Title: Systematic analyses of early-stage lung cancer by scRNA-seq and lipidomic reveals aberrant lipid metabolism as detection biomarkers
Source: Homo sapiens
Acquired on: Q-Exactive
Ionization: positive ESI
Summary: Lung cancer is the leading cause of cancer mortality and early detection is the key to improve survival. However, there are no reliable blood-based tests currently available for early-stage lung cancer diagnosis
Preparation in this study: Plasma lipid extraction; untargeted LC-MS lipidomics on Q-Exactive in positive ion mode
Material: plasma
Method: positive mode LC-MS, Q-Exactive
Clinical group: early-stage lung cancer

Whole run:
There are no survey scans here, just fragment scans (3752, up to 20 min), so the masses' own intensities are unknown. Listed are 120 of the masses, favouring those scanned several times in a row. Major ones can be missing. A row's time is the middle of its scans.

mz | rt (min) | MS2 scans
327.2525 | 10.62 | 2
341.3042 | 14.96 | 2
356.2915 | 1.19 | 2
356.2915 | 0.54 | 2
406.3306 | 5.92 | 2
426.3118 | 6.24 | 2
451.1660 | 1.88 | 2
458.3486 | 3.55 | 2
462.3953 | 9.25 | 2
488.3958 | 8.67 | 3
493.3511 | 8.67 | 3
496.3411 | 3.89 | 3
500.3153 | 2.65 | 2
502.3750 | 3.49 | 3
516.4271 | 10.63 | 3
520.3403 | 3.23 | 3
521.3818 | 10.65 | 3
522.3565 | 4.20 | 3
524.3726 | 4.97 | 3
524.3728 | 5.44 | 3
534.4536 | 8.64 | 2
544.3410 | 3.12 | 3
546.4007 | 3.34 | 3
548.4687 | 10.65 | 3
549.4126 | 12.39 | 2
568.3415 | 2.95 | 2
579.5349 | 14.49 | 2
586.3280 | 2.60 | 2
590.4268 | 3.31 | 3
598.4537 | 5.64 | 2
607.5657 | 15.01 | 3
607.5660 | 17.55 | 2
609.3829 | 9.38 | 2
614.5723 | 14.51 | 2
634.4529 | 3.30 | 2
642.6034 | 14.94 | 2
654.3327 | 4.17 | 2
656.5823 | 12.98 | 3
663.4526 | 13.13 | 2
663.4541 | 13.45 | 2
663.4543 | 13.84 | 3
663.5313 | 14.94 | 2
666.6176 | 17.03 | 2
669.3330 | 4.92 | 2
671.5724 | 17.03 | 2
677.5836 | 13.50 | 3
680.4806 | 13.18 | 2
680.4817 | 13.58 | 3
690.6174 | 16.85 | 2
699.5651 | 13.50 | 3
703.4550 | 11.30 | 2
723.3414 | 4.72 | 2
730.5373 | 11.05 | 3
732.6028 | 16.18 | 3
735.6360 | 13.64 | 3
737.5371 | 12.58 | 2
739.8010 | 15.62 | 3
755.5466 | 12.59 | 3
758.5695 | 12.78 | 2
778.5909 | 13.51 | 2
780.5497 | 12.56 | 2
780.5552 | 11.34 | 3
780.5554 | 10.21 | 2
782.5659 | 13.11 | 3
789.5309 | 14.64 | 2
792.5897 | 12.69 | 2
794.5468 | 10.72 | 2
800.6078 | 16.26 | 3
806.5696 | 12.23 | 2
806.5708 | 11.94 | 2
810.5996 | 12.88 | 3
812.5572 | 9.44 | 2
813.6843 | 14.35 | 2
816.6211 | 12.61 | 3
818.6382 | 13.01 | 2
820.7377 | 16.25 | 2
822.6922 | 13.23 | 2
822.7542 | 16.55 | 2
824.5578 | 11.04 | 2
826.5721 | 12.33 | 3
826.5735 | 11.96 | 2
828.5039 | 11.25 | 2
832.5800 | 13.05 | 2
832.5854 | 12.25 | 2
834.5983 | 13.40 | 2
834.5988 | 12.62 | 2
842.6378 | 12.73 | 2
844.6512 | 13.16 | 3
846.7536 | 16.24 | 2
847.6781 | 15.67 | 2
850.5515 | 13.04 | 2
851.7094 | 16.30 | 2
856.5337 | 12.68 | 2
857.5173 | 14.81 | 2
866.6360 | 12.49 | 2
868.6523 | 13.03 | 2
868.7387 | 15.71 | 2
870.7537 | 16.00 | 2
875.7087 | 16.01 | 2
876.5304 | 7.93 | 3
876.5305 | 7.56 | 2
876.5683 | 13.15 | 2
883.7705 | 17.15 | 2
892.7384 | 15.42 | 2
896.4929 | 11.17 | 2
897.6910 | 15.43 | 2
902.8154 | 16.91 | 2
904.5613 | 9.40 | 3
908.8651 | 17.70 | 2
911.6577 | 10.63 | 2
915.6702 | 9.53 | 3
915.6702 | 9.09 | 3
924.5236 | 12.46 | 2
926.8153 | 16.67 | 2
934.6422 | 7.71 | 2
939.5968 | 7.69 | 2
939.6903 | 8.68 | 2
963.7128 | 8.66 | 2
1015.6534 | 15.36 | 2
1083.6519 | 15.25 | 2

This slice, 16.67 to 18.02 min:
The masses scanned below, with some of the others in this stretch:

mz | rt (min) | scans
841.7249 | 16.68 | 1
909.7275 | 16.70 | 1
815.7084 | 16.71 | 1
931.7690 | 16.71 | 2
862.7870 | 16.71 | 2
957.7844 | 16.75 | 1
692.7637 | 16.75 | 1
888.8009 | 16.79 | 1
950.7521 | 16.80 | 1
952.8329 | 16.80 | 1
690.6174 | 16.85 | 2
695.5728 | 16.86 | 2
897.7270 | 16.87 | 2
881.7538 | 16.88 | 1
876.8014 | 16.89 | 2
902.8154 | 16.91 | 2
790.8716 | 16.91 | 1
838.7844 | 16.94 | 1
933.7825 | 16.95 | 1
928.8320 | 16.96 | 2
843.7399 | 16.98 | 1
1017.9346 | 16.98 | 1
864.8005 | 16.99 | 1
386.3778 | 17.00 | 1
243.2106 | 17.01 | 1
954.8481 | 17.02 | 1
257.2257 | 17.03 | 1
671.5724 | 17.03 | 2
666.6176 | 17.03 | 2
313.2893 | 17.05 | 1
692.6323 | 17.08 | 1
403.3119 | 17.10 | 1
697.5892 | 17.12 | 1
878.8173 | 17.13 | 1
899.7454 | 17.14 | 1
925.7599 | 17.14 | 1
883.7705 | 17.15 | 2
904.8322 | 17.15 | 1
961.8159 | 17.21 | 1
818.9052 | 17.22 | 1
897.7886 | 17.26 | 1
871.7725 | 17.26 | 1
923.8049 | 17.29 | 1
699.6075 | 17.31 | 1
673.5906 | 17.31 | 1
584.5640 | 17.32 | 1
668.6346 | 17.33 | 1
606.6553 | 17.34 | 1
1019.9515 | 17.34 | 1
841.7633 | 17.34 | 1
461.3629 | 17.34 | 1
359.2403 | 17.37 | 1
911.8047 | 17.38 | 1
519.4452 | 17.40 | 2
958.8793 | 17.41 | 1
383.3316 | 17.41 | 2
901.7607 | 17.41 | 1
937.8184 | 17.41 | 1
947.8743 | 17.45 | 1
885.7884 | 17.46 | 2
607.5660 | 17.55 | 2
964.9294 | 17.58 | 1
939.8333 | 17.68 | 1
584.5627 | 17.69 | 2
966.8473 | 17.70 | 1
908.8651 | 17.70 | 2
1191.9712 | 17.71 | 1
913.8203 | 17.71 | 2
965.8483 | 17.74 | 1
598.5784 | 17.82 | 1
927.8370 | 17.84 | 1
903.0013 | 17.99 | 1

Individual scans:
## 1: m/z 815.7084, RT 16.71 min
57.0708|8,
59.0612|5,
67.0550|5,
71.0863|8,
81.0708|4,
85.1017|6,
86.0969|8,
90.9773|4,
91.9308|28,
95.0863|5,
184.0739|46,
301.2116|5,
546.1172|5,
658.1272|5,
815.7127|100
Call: Low-mass fragments fit 95.0863 C7H11+, 86.0969 C5H12N+, 85.1017 C6H13+, 81.0708 C6H9+, 71.0863 C5H11+, 67.0550 C5H7+, 59.0612 C2H7N2+, 57.0708 C4H9+. Formula: undetermined. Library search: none.

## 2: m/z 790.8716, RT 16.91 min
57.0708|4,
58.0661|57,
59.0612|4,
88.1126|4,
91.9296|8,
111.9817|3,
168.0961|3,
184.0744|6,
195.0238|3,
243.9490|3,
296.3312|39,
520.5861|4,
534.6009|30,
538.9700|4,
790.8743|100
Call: Low-mass fragments fit 88.1126 C5H14N+, 59.0612 C2H7N2+, 58.0661 C3H8N+, 57.0708 C4H9+. Formula: undetermined. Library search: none.

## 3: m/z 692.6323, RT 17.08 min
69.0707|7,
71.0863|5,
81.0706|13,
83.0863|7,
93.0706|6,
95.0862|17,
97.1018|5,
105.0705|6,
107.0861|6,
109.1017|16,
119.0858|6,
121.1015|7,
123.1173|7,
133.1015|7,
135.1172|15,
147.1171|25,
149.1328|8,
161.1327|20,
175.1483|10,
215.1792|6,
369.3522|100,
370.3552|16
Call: Fragments are those of a cholesteryl ester. Mass fits CE 20:3, C47H78O2, as [M+NH4]+. The chain is known only by its carbons and double bonds.
Assigned peaks: 369.3522: C27H45+; 215.1792: C16H23+; 175.1483: C13H19+; 161.1327: C12H17+; 149.1328: C11H17+; 147.1171: C11H15+; 135.1172: C10H15+; 133.1015: C10H13+; 123.1173: C9H15+; 121.1015: C9H13+; 119.0858: C9H11+; 109.1017: C8H13+; 107.0861: C8H11+; 105.0705: C8H9+; 97.1018: C7H13+; 95.0862: C7H11+; 93.0706: C7H9+; 83.0863: C6H11+; 81.0706: C6H9+; 71.0863: C5H11+; 69.0707: C5H9+

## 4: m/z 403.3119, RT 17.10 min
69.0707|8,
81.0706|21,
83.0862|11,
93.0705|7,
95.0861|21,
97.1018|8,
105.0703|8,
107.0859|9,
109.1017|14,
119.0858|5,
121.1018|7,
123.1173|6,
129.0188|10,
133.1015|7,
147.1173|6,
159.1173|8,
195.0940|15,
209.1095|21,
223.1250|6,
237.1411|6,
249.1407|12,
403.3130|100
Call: Low-mass fragments fit 159.1173 C12H15+, 147.1173 C11H15+, 123.1173 C9H15+, 121.1018 C9H13+, 119.0858 C9H11+, 109.1017 C8H13+, 107.0859 C8H11+, 105.0703 C8H9+, 97.1018 C7H13+, 95.0861 C7H11+, 93.0705 C7H9+, 83.0862 C6H11+, 81.0706 C6H9+, 69.0707 C5H9+. Candidate ion formulas, none certain: C28H39N2+ 0.35. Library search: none.

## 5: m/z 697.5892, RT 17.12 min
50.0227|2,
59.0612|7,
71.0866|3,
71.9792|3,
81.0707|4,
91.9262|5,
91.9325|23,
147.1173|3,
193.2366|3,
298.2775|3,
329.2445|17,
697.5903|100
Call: Appears at about the same time as scan 3, and the two masses fit one molecule, C47H78O2, as [M+NH4]+ there and [M+Na]+ here. So this ion is probably C47H78NaO2+.

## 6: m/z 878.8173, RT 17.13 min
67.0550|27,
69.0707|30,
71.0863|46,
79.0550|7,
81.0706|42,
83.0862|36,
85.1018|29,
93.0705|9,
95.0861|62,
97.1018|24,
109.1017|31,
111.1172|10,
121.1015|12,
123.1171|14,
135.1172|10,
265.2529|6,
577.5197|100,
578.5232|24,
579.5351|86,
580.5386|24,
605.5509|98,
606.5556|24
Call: [M+NH4]+ of TG 52:1, C55H104O6 (rule-based lipid annotation). Sum composition; the individual chains are not resolved.
Assigned peaks: 605.5509: C39H73O4+; 579.5351: C37H71O4+; 577.5197: C37H69O4+; 265.2529: C18H33O+; 135.1172: C10H15+; 123.1171: C9H15+; 121.1015: C9H13+; 111.1172: C8H15+; 109.1017: C8H13+; 97.1018: C7H13+; 95.0861: C7H11+; 93.0705: C7H9+; 85.1018: C6H13+; 83.0862: C6H11+; 81.0706: C6H9+; 79.0550: C6H7+; 71.0863: C5H11+; 69.0707: C5H9+; 67.0550: C5H7+

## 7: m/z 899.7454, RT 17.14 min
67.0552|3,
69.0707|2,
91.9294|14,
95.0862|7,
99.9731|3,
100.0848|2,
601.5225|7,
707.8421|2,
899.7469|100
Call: Comes out with scan 6, and the two masses fit one molecule, C55H104O6, as [M+NH4]+ there and [M+K]+ here. The ion is then C55H104KO6+.

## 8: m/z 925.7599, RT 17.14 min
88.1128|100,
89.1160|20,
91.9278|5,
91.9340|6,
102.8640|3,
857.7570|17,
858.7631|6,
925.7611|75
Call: Ion formula C57H106KO6+; adduct and structure open. This ion alone may not settle the call. Much of the strong signal is not assigned to this ion.

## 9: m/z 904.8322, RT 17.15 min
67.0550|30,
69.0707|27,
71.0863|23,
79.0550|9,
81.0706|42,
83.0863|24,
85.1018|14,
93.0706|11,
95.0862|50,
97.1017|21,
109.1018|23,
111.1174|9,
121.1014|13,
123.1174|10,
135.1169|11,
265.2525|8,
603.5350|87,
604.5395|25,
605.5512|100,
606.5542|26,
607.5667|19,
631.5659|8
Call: Level 3: TG 54:2 | C57H106O6 | [M+NH4]+.
Assigned peaks: 631.5659: C41H75O4+; 607.5667: C39H75O4+; 605.5512: C39H73O4+; 603.5350: C39H71O4+; 265.2525: C18H33O+; 135.1169: C10H15+; 123.1174: C9H15+; 121.1014: C9H13+; 111.1174: C8H15+; 109.1018: C8H13+; 97.1017: C7H13+; 95.0862: C7H11+; 93.0706: C7H9+; 85.1018: C6H13+; 83.0863: C6H11+; 81.0706: C6H9+; 79.0550: C6H7+; 71.0863: C5H11+; 69.0707: C5H9+; 67.0550: C5H7+

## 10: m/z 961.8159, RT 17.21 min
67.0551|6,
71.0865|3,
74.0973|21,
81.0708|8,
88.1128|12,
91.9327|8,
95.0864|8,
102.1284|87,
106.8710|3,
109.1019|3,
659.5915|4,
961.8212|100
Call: Ion formula C61H110NaO6+; adduct and structure open. Much of the strong signal is not assigned to this ion.

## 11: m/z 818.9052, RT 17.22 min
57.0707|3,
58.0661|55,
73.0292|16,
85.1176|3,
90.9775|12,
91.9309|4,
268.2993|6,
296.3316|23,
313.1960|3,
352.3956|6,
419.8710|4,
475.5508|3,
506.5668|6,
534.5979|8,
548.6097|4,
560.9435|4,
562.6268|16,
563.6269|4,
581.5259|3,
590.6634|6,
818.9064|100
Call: Low-mass fragments fit 73.0292 C3H5O2+, 58.0661 C3H8N+, 57.0707 C4H9+. Formula: undetermined. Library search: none.

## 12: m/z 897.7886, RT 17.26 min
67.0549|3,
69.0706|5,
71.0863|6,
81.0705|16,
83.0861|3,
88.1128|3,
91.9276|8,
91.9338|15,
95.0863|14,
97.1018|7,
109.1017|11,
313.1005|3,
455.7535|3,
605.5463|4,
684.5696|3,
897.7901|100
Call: Best ion formula, uncertain: C56H106NaO6+. (p = 0.57).
Assigned peaks: 897.7901: C56H106NaO6+ precursor; 605.5463: C37H74NaO4+; 109.1017: C8H13+; 97.1018: C7H13+; 95.0863: C7H11+; 83.0861: C6H11+; 81.0705: C6H9+; 71.0863: C5H11+; 69.0706: C5H9+; 67.0549: C5H7+

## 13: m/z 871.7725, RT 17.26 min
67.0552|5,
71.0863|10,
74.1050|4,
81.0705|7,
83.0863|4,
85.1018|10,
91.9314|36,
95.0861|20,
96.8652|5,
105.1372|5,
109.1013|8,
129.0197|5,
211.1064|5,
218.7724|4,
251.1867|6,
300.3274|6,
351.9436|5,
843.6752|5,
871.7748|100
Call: Ion formula C54H104NaO6+; adduct and structure open. A better scan would help confirm this. (p = 0.91).
Assigned peaks: 871.7748: C54H104NaO6+ precursor; 251.1867: C12H27O5+; 129.0197: C5H5O4+; 109.1013: C8H13+; 95.0861: C7H11+; 85.1018: C6H13+; 83.0863: C6H11+; 81.0705: C6H9+; 71.0863: C5H11+; 67.0552: C5H7+

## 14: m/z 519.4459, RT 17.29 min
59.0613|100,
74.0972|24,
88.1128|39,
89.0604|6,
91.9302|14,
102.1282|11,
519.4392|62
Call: Low-mass fragments fit 102.1282 C6H16N+, 89.0604 C4H9O2+, 88.1128 C5H14N+, 74.0972 C4H12N+, 59.0613 C2H7N2+. Formula: undetermined. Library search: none.

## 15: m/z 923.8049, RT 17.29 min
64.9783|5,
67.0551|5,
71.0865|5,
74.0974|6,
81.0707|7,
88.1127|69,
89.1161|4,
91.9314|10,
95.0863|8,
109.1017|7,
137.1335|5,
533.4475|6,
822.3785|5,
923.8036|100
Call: Best ion formula, uncertain: C58H108NaO6+. A better scan would help confirm this.

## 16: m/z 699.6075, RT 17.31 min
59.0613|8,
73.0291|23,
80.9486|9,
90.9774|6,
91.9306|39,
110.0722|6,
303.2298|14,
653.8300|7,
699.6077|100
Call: Ion formula C47H80NaO2+; adduct and structure open. A better scan would help confirm this.

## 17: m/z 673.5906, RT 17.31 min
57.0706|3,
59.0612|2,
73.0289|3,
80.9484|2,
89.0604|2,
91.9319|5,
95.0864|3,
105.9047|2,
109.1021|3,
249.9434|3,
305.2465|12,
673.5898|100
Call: Likely formula C45H78O2 ([M+Na]+, ion C45H78NaO2+). A better scan would help confirm this. (p = 0.86).
Assigned peaks: 673.5898: C45H78NaO2+ precursor; 109.1021: C8H13+; 95.0864: C7H11+; 73.0289: C3H5O2+; 57.0706: C4H9+

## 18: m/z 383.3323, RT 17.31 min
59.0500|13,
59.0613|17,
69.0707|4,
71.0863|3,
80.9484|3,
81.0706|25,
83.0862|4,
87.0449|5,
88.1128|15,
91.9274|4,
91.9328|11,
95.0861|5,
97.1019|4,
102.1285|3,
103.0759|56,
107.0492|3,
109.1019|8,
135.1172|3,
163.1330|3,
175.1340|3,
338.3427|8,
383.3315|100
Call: Ion formula C27H43O+; adduct and structure open. A better scan would help confirm this.

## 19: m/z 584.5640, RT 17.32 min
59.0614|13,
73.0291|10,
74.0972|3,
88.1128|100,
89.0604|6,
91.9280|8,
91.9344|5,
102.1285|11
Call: Low-mass fragments fit 102.1285 C6H16N+, 89.0604 C4H9O2+, 88.1128 C5H14N+, 73.0291 C3H5O2+. Candidate ion formulas, none certain: C36H74NO4+ 0.66. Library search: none.

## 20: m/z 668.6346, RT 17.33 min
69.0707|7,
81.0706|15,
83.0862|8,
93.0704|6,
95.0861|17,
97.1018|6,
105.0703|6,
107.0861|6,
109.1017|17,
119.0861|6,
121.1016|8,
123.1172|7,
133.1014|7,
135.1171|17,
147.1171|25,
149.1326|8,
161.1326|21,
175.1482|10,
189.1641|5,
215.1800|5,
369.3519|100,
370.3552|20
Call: Appears at about the same time as scan 17, and together they fit one molecule, C45H78O2, as [M+Na]+ there and [M+NH4]+ here. Level 3: CE 18:1 | C45H78O2 | [M+NH4]+. The chain is known only by its carbons and double bonds.
Assigned peaks: 369.3519: C27H45+; 215.1800: C16H23+; 189.1641: C14H21+; 175.1482: C13H19+; 161.1326: C12H17+; 149.1326: C11H17+; 147.1171: C11H15+; 135.1171: C10H15+; 133.1014: C10H13+; 123.1172: C9H15+; 121.1016: C9H13+; 119.0861: C9H11+; 109.1017: C8H13+; 107.0861: C8H11+; 105.0703: C8H9+; 97.1018: C7H13+; 95.0861: C7H11+; 93.0704: C7H9+; 83.0862: C6H11+; 81.0706: C6H9+; 69.0707: C5H9+

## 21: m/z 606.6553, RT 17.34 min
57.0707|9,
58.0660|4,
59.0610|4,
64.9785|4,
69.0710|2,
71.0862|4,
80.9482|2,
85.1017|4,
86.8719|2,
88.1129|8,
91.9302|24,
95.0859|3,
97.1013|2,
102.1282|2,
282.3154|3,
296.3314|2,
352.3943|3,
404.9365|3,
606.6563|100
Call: Low-mass fragments fit 102.1282 C6H16N+, 97.1013 C7H13+, 95.0859 C7H11+, 88.1129 C5H14N+, 85.1017 C6H13+, 71.0862 C5H11+, 69.0710 C5H9+, 59.0610 C2H7N2+, 58.0660 C3H8N+, 57.0707 C4H9+. Formula: undetermined. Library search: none.

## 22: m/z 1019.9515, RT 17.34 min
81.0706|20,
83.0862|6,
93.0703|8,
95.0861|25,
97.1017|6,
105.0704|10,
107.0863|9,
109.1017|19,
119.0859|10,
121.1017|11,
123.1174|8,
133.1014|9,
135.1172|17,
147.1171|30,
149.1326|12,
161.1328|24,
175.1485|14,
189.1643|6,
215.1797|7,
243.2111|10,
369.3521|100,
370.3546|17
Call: [M+H]+ of C72H122O2; a weak lead is CC(C)CCCC(C)C1CCC2C3CC=C4CC(CCCCCCCCC=CCCCCCCCC(=O)OC5CCC6(C)C(=CCC7C6CCC6(C)C(C(C)CCCC(C)C)CCC76)C5)CCC4(C)C3CCC12C or something close to it. A better scan would help confirm this. (p = 0.58).
Assigned peaks: 369.3521: C27H45+; 243.2111: C18H27+; 215.1797: C16H23+; 189.1643: C14H21+; 175.1485: C13H19+; 161.1328: C12H17+; 149.1326: C11H17+; 147.1171: C11H15+; 135.1172: C10H15+; 133.1014: C10H13+; 123.1174: C9H15+; 121.1017: C9H13+; 119.0859: C9H11+; 109.1017: C8H13+; 107.0863: C8H11+; 105.0704: C8H9+; 97.1017: C7H13+; 95.0861: C7H11+; 93.0703: C7H9+; 83.0862: C6H11+; 81.0706: C6H9+

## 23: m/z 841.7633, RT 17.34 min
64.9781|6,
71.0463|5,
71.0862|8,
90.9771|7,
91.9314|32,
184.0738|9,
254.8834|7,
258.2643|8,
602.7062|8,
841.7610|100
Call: Best ion formula, uncertain: C53H102NaO5+. This ion alone may not settle the call.

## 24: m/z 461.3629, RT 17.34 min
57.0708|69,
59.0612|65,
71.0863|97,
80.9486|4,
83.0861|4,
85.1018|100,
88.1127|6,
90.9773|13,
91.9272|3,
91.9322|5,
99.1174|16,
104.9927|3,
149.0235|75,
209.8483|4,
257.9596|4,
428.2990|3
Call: [M+H]+ of C29H48O4; a weak lead is CC(C)CCCCCCCCOC(=O)c1ccccc1C(=O)OCCCCCCCC(C)C or something close to it. (p = 0.51). Likely class: Benzene and substituted derivatives.
Structure candidates for C29H48O4 [M+H]+, most likely first: CC(C)CCCCCCCCOC(=O)c1ccccc1C(=O)OCCCCCCCC(C)C (8%); 1-O-decyl 2-O-undecyl benzene-1,2-dicarboxylate, CCCCCCCCCCCOC(=O)c1ccccc1C(=O)OCCCCCCCCCC (8%); CC(C)CCCCCCCCCCOC(=O)c1ccccc1C(=O)OCCCCCC(C)C (5%); 1-O-decyl 2-O-(9-methyldecyl) benzene-1,2-dicarboxylate, CCCCCCCCCCOC(=O)c1ccccc1C(=O)OCCCCCCCCC(C)C (4%); 2-O-(8-methylnonyl) 1-O-undecyl benzene-1,2-dicarboxylate, CCCCCCCCCCCOC(=O)c1ccccc1C(=O)OCCCCCCCC(C)C (3%); something else (72%)
Assigned peaks: 149.0235: C8H5O3+; 99.1174: C7H15+; 85.1018: C6H13+; 71.0863: C5H11+; 57.0708: C4H9+

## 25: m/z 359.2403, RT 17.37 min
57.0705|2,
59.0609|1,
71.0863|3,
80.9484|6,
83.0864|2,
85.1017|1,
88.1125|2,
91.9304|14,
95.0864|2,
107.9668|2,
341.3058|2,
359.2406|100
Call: Ion formula C17H36NaO6+; adduct and structure open. This ion alone may not settle the call.

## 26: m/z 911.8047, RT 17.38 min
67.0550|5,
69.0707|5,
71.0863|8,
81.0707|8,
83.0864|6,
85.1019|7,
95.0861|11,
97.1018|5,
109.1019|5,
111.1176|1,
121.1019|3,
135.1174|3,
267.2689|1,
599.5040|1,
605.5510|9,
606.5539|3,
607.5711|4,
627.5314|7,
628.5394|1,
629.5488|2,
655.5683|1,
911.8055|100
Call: Likely formula C57H108O6 ([M+Na]+, ion C57H108NaO6+). (p = 0.77).
Assigned peaks: 911.8055: C57H108NaO6+ precursor; 655.5683: C41H76NaO4+; 627.5314: C39H72NaO4+; 599.5040: C37H68NaO4+; 267.2689: C18H35O+; 135.1174: C10H15+; 121.1019: C9H13+; 111.1176: C8H15+; 109.1019: C8H13+; 97.1018: C7H13+; 95.0861: C7H11+; 85.1019: C6H13+; 83.0864: C6H11+; 81.0707: C6H9+; 71.0863: C5H11+; 69.0707: C5H9+; 67.0550: C5H7+

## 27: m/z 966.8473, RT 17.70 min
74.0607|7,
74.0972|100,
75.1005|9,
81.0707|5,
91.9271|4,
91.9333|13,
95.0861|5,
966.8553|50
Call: Best ion formula, uncertain: C62H112NO6+. A better scan would help confirm this. (p = 0.69).
Assigned peaks: 966.8553: C62H112NO6+ precursor; 95.0861: C7H11+; 81.0707: C6H9+

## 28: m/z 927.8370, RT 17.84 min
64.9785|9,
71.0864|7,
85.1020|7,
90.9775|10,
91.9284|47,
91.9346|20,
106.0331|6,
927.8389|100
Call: Best ion formula, uncertain: C60H111O6+.

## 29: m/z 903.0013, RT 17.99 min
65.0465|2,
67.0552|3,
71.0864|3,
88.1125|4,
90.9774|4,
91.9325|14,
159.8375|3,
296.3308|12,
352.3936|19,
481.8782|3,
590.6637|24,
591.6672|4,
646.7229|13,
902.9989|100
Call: Low-mass fragments fit 88.1125 C5H14N+, 71.0864 C5H11+, 67.0552 C5H7+. Formula: undetermined. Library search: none.

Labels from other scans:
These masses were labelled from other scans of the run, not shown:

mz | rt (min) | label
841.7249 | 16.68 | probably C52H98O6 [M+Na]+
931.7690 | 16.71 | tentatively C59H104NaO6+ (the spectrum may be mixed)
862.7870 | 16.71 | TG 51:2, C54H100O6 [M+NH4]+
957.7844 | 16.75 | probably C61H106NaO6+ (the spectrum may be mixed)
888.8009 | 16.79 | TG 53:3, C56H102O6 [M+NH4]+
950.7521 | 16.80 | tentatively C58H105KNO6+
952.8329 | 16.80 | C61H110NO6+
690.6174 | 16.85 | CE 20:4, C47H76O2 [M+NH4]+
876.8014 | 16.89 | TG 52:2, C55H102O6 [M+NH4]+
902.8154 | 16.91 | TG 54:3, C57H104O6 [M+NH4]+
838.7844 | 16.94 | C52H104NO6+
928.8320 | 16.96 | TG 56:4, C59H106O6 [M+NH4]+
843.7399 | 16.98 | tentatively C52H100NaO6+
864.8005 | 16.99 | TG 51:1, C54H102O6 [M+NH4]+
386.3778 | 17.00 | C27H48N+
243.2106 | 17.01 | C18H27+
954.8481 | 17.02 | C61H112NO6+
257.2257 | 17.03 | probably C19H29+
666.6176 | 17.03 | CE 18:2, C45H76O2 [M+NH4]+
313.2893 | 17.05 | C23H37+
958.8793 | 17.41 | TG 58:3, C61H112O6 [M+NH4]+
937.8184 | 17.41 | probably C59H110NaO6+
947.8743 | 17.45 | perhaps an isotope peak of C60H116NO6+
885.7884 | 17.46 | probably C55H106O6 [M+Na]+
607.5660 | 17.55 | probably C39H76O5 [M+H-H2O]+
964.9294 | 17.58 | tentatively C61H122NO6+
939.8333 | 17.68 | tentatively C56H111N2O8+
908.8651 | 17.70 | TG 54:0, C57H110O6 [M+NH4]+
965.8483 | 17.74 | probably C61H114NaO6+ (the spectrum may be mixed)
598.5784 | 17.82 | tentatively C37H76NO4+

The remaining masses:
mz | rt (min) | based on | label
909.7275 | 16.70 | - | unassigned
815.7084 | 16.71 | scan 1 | unassigned
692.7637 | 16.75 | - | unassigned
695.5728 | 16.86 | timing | probably [M+Na]+ of the molecule that gives 690.6174 (CE 20:4)
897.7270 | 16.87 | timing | probably [M+K]+ of the molecule that gives 876.8014 (TG 52:2)
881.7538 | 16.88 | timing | probably [M+Na]+ of the molecule that gives 876.8014 (TG 52:2)
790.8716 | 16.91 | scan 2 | unassigned
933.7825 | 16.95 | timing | probably [M+Na]+ of the molecule that gives 928.8320 (TG 56:4)
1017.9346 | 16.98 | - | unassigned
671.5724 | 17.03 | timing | probably [M+Na]+ of the molecule that gives 666.6176 (CE 18:2)
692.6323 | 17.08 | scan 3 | CE 20:3, C47H78O2 [M+NH4]+
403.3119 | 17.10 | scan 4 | unassigned
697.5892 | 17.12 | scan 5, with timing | probably [M+Na]+ of the molecule that gives 692.6323 (CE 20:3)
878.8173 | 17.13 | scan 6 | TG 52:1, C55H104O6 [M+NH4]+
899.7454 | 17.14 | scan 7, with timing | probably [M+K]+ of the molecule that gives 878.8173 (TG 52:1)
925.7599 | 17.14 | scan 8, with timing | probably [M+K]+ of the molecule that gives 904.8322 (TG 54:2)
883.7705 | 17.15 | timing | probably [M+Na]+ of the molecule that gives 878.8173 (TG 52:1)
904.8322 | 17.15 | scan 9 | TG 54:2, C57H106O6 [M+NH4]+
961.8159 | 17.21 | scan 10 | probably C61H110NaO6+ (the spectrum may be mixed)
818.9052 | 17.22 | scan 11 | unassigned
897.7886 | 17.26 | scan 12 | tentatively C56H106NaO6+
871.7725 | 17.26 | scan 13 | probably C54H104NaO6+
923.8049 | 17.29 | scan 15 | tentatively C58H108NaO6+
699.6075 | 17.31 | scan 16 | probably C47H80NaO2+
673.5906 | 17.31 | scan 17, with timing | probably [M+Na]+ of the molecule that gives 668.6346 (CE 18:1)
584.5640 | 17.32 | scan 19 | unassigned
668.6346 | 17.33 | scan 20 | CE 18:1, C45H78O2 [M+NH4]+
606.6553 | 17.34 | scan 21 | unassigned
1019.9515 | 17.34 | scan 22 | tentatively CC(C)CCCC(C)C1CCC2C3CC=C4CC(CCCCCCCCC=CCCCCCCCC(=O)OC5CCC6(C)C(=CCC7C6CCC6(C)C(C(C)CCCC(C)C)CCC76)C5)CCC4(C)C3CCC12C or an isomer, C72H122O2 [M+H]+
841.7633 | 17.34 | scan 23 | tentatively C53H102NaO5+
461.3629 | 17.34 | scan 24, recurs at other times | tentatively CC(C)CCCCCCCCOC(=O)c1ccccc1C(=O)OCCCCCCCC(C)C or an isomer, C29H48O4 [M+H]+, usually a lab contaminant (perhaps background, or a peak's tail)
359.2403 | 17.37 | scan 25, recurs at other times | probably C17H36NaO6+ (perhaps background, or a peak's tail)
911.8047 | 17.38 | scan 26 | probably C57H108O6 [M+Na]+
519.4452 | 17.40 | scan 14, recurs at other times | unassigned (perhaps background, or a peak's tail)
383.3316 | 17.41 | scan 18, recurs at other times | probably C27H43O+ (perhaps background, or a peak's tail)
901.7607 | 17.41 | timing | probably [M+K]+ of the molecule that gives 885.7884 (C55H106O6)
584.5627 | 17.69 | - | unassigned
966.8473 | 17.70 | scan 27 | tentatively C62H112NO6+
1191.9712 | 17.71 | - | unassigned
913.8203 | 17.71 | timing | probably [M+Na]+ of the molecule that gives 908.8651 (TG 54:0)
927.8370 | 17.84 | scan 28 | tentatively C60H111O6+
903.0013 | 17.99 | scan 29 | unassigned

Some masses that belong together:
- At 16.85 min, 2 masses probably come from one molecule, CE 20:4 (C47H76O2): 690.6174 [M+NH4]+ and 695.5728 [M+Na]+.
- At 16.89 min, 3 masses probably come from one molecule, TG 52:2 (C55H102O6): 876.8014 [M+NH4]+, 881.7538 [M+Na]+ and 897.7270 [M+K]+.
- At 16.96 min, 2 masses probably come from one molecule, TG 56:4 (C59H106O6): 928.8320 [M+NH4]+ and 933.7825 [M+Na]+.
- At 17.03 min, 2 masses probably come from one molecule, CE 18:2 (C45H76O2): 666.6176 [M+NH4]+ and 671.5724 [M+Na]+.
- At 17.08 min, 2 masses probably come from one molecule, CE 20:3 (C47H78O2): 692.6323 [M+NH4]+ and 697.5892 [M+Na]+.
- At 17.13 min, 3 masses probably come from one molecule, TG 52:1 (C55H104O6): 878.8173 [M+NH4]+, 883.7705 [M+Na]+ and 899.7454 [M+K]+.
- At 17.15 min, 2 masses probably come from one molecule, TG 54:2 (C57H106O6): 904.8322 [M+NH4]+ and 925.7599 [M+K]+.
- At 17.33 min, 2 masses probably come from one molecule, CE 18:1 (C45H78O2): 668.6346 [M+NH4]+ and 673.5906 [M+Na]+.
- At 17.46 min, 2 masses probably come from one molecule, C55H106O6: 885.7884 [M+Na]+ and 901.7607 [M+K]+.
- At 17.70 min, 2 masses probably come from one molecule, TG 54:0 (C57H110O6): 908.8651 [M+NH4]+ and 913.8203 [M+Na]+.